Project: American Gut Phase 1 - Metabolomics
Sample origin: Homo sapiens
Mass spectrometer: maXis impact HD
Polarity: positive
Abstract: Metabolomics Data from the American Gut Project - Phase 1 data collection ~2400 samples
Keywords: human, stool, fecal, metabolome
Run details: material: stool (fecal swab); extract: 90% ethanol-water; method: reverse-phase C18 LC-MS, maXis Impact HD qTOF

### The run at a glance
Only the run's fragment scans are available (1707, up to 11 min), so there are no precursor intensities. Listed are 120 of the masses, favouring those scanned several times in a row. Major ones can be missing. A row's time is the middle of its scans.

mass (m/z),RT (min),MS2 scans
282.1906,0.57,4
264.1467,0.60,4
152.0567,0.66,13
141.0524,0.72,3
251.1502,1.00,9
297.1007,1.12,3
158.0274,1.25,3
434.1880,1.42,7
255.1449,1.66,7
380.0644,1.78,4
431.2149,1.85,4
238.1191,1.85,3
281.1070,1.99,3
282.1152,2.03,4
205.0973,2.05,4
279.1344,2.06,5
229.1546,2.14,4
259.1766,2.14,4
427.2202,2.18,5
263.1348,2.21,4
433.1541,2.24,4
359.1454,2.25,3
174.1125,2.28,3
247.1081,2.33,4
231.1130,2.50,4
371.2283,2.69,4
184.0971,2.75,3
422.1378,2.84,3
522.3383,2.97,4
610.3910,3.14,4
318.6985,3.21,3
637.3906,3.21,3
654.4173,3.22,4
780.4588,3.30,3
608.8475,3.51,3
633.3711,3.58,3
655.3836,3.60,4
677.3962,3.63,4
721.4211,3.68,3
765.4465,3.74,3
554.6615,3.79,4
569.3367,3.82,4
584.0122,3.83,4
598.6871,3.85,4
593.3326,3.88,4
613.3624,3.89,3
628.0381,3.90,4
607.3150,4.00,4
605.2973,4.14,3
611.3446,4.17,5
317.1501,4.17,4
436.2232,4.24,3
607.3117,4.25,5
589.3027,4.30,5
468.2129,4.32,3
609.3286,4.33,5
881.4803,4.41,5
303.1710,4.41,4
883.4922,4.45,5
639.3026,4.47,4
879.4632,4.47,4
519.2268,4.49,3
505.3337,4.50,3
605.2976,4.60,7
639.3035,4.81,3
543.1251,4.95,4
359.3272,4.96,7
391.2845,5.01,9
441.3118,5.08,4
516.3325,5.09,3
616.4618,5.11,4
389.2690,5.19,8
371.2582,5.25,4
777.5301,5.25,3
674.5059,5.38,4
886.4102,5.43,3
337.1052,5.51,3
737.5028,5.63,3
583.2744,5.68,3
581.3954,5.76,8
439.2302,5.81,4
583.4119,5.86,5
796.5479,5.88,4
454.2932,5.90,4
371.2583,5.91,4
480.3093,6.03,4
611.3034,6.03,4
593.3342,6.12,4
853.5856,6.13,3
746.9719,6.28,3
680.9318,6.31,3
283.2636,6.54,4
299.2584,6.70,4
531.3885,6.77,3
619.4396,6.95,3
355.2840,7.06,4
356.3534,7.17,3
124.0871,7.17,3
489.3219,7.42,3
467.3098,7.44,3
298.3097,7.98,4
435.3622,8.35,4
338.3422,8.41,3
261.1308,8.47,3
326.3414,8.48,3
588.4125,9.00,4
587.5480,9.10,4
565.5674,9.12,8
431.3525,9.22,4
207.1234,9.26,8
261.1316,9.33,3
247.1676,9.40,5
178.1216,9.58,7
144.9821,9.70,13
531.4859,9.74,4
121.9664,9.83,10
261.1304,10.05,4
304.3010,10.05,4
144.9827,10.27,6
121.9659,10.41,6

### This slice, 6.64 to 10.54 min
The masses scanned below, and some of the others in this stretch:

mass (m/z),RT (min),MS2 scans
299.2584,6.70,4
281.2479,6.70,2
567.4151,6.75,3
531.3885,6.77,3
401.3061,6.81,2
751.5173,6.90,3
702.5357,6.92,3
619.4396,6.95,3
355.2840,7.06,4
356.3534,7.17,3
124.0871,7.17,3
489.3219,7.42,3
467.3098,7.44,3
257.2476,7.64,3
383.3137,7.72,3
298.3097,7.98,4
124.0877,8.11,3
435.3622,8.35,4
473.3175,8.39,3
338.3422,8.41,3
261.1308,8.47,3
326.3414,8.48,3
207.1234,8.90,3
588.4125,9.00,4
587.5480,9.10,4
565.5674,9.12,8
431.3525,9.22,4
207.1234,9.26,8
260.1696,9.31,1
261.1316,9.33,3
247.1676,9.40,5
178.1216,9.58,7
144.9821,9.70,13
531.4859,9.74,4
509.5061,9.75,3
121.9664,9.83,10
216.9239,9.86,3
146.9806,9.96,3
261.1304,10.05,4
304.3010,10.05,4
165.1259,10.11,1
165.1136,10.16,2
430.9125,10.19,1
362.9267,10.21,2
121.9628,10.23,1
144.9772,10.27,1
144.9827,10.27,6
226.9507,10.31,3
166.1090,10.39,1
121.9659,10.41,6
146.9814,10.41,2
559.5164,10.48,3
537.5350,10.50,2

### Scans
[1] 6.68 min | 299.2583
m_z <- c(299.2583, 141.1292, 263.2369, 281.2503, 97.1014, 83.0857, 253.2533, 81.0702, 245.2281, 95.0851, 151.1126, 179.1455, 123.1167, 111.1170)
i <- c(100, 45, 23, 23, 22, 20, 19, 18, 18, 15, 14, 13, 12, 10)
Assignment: C18H35O3+; most likely C18H34O3 as [M+H]+. No structure assigned.
Assigned peaks: 299.2583 C18H35O3+ (precursor); 263.2369 C18H31O+ loss of 2 H2O; 253.2533 C17H33O+ loss of CH2O2; 151.1126 C10H15O+; 123.1167 C9H15+; 111.1170 C8H15+; 97.1014 C7H13+; 95.0851 C7H11+; 83.0857 C6H11+; 81.0702 C6H9+
Candidates for C18H34O3 [M+H]+, with the chance of each: 10-Oxooctadecanoic acid, CCCCCCCCC(=O)CCCCCCCCC(=O)O: 0.26; FA 18:1+1O, CCCCCCCCC1OC1CCCCCCCC(=O)O: 0.05; something else: 0.69

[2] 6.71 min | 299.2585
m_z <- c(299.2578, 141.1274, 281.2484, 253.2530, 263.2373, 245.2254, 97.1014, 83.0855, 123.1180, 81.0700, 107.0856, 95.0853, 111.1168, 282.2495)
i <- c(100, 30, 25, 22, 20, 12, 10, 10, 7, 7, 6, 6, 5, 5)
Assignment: C18H35O3+; most likely C18H34O3 as [M+H]+. No structure assigned. Likely class: Fatty Acyls.
Assigned peaks: 299.2578 C18H35O3+ (precursor); 281.2484 C18H33O2+ loss of H2O; 263.2373 C18H31O+ loss of 2 H2O; 253.2530 C17H33O+ loss of CH2O2; 141.1274 C9H17O+; 111.1168 C8H15+; 107.0856 C8H11+; 97.1014 C7H13+; 95.0853 C7H11+; 83.0855 C6H11+; 81.0700 C6H9+
Candidates for C18H34O3 [M+H]+, with the chance of each: 10-Oxooctadecanoic acid, CCCCCCCCC(=O)CCCCCCCCC(=O)O: 0.26; FA 18:1+1O, CCCCCCCCC1OC1CCCCCCCC(=O)O: 0.05; something else: 0.69

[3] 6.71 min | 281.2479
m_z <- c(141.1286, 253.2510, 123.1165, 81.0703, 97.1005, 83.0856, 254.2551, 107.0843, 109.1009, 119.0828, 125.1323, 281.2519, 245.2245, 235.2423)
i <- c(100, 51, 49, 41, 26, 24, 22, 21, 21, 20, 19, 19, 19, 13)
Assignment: Elutes with scan 1, and the two masses fit one molecule, C18H34O3, as [M+H]+ there and [M+H-H2O]+ here. The ion is then C18H33O2+.

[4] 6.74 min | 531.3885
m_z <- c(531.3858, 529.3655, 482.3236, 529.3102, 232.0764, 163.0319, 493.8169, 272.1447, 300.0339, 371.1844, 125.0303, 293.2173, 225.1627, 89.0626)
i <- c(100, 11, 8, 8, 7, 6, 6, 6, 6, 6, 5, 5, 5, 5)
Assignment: Tentative composition C27H56NaO8+. Another ion of the same compound would help confirm this.

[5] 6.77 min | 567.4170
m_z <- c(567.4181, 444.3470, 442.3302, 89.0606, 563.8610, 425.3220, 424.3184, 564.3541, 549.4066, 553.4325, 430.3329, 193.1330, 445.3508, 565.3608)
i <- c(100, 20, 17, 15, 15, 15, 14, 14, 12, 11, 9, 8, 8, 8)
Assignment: Tentative composition C35H55N2O4+. A better scan would help confirm this.

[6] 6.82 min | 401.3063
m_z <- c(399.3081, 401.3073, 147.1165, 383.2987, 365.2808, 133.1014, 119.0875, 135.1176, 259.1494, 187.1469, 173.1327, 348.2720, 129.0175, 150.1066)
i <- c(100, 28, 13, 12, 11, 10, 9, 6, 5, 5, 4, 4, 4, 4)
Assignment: Composition C26H41O3+; not identified further. A better scan would help confirm this. Some main peaks are unassigned, so the spectrum may be mixed.

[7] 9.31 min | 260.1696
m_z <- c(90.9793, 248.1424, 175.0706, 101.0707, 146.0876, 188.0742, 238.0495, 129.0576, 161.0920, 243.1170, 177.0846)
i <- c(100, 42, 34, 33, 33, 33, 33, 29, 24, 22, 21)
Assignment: Probably not a sample metabolite as such: calcium adduct ion, CaC15H26N+. A better scan would help confirm this.

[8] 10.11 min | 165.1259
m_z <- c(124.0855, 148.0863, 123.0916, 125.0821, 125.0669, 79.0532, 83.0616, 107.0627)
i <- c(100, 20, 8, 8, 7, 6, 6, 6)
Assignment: By mass alone: 123.0916 C7H11N2+.

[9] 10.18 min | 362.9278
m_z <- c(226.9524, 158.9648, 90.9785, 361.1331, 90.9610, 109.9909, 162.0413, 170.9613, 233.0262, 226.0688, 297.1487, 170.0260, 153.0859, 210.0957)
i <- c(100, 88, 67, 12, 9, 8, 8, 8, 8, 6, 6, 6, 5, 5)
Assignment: Reads as salt cluster ion.

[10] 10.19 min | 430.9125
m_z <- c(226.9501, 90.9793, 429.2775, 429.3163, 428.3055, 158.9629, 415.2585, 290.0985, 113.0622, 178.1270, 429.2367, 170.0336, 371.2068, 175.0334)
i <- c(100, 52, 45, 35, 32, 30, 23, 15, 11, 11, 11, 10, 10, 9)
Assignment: Reads as salt cluster ion. A better scan would help confirm this.

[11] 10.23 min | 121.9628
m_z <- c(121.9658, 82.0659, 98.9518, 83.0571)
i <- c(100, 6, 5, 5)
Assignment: Reads as inorganic or metal-containing ion. A better scan would help confirm this.

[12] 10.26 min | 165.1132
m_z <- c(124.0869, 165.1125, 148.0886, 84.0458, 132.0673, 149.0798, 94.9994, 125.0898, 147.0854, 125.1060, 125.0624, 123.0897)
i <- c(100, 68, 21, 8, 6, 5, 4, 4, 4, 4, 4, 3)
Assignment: Composition C8H13N4+; not identified further. A better scan would help confirm this.
Assigned peaks: 165.1125 C8H13N4+ (precursor); 124.0869 C6H10N3+ loss of C2H3N

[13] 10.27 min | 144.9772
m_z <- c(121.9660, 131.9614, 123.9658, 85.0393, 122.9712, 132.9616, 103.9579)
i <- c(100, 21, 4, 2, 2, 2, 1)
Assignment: Reads as inorganic or metal-containing ion.

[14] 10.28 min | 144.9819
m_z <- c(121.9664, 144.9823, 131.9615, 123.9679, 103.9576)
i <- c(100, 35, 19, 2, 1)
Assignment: Reads as inorganic or metal-containing ion.

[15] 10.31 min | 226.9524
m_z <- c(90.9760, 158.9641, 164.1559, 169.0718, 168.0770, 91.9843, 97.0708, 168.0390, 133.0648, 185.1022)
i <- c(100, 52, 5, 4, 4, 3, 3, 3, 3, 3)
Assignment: Reads as salt cluster ion.

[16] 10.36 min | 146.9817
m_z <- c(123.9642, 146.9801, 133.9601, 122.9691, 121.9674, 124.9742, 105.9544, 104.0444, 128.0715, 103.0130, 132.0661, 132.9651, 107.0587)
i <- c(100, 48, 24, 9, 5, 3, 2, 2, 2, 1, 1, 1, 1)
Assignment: Reads as inorganic or metal-containing ion.

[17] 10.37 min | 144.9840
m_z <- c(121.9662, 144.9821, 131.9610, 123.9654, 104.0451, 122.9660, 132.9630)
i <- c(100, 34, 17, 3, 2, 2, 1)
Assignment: Reads as inorganic or metal-containing ion.

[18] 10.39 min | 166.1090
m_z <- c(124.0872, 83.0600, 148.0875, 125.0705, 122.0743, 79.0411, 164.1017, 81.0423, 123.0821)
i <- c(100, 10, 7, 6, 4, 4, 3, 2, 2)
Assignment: C7H12N5+; most likely C7H11N5 as [M+H]+. No structure assigned. A better scan would help confirm this.
Assigned peaks: 124.0872 C6H10N3+ loss of CH2N2; 83.0600 C4H7N2+ loss of C3H5N3
Candidates for C7H11N5 [M+H]+, with the chance of each: 2-(4,6-dimethylpyrimidin-2-yl)guanidine, Cc1cc(C)nc(N=C(N)N)n1: 0.15; 2-(2,6-dimethylpyrimidin-4-yl)guanidine, Cc1cc(N=C(N)N)nc(C)n1: 0.06; something else: 0.79

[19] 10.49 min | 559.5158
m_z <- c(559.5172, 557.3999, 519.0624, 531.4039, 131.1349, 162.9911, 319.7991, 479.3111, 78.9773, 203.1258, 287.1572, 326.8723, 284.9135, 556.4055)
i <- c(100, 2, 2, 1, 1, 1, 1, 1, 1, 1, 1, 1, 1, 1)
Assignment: Tentative composition C34H68N2NaO2+. Another ion of the same compound would help confirm this.

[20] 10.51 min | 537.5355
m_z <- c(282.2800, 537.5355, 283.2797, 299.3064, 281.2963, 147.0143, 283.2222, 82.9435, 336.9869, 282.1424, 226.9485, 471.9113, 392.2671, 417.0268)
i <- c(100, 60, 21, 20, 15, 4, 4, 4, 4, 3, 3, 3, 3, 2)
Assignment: C34H69N2O2+; most likely C34H68N2O2 as [M+H]+. No structure assigned. A better scan would help confirm this.
Assigned peaks: 537.5355 C34H69N2O2+ (precursor); 299.3064 C18H39N2O+; 282.2800 C18H36NO+
Candidates for C34H68N2O2 [M+H]+, with the chance of each: N-[2-(hexadecanoylamino)ethyl]hexadecanamide, CCCCCCCCCCCCCCCC(=O)NCCNC(=O)CCCCCCCCCCCCCCC: 0.24; 2-hexyl-N-[2-(2-hexyldecanoylamino)ethyl]decanamide, CCCCCCCCC(CCCCCC)C(=O)NCCNC(=O)C(CCCCCC)CCCCCCCC: 0.04; something else: 0.72

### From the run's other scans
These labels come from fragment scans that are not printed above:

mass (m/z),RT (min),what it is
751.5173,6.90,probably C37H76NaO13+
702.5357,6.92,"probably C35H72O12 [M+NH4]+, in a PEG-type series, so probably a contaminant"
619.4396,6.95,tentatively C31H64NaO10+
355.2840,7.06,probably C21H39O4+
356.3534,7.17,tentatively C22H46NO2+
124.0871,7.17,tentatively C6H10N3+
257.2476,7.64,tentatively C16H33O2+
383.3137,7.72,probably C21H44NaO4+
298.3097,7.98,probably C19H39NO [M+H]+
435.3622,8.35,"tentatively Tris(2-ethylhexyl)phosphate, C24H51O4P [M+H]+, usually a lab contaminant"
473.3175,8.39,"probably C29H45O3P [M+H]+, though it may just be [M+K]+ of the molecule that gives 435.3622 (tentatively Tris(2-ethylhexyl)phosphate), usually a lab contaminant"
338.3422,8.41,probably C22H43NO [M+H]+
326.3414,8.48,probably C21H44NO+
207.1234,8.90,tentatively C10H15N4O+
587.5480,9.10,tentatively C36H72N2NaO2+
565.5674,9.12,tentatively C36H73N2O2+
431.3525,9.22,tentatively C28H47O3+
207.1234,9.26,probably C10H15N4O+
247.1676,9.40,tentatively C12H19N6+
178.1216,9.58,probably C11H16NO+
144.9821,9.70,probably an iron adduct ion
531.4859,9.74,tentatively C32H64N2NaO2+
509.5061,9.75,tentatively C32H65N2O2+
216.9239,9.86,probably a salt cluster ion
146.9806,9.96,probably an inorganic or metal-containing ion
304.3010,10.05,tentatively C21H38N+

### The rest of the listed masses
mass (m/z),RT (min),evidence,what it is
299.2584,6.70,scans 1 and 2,probably C18H34O3 [M+H]+
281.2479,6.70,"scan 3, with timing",probably [M+H-H2O]+ of the molecule that gives 299.2584 (C18H34O3)
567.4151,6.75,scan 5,tentatively C35H55N2O4+
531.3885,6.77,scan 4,tentatively C27H56NaO8+
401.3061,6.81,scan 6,probably C26H41O3+ (the spectrum may be mixed)
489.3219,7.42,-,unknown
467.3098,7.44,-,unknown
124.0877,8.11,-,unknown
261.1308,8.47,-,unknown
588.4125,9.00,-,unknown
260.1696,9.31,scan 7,probably a calcium adduct ion
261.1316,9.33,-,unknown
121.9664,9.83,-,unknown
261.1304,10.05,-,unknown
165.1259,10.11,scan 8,unknown
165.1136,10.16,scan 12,probably C8H13N4+
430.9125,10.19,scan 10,probably a salt cluster ion
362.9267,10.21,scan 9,probably a salt cluster ion
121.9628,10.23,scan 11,probably an inorganic or metal-containing ion
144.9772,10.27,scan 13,probably an inorganic or metal-containing ion
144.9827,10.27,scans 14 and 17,probably an inorganic or metal-containing ion
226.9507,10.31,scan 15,probably a salt cluster ion
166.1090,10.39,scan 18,probably C7H11N5 [M+H]+
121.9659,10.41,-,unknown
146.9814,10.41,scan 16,probably an inorganic or metal-containing ion
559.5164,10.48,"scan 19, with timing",probably [M+Na]+ of the molecule that gives 537.5350 (C34H68N2O2)
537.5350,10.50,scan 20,probably C34H68N2O2 [M+H]+

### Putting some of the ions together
- At 6.70 min, 2 masses probably come from one molecule, C18H34O3: 299.2584 [M+H]+ and 281.2479 [M+H-H2O]+.
- At 10.50 min, 2 masses probably come from one molecule, C34H68N2O2: 537.5350 [M+H]+ and 559.5164 [M+Na]+.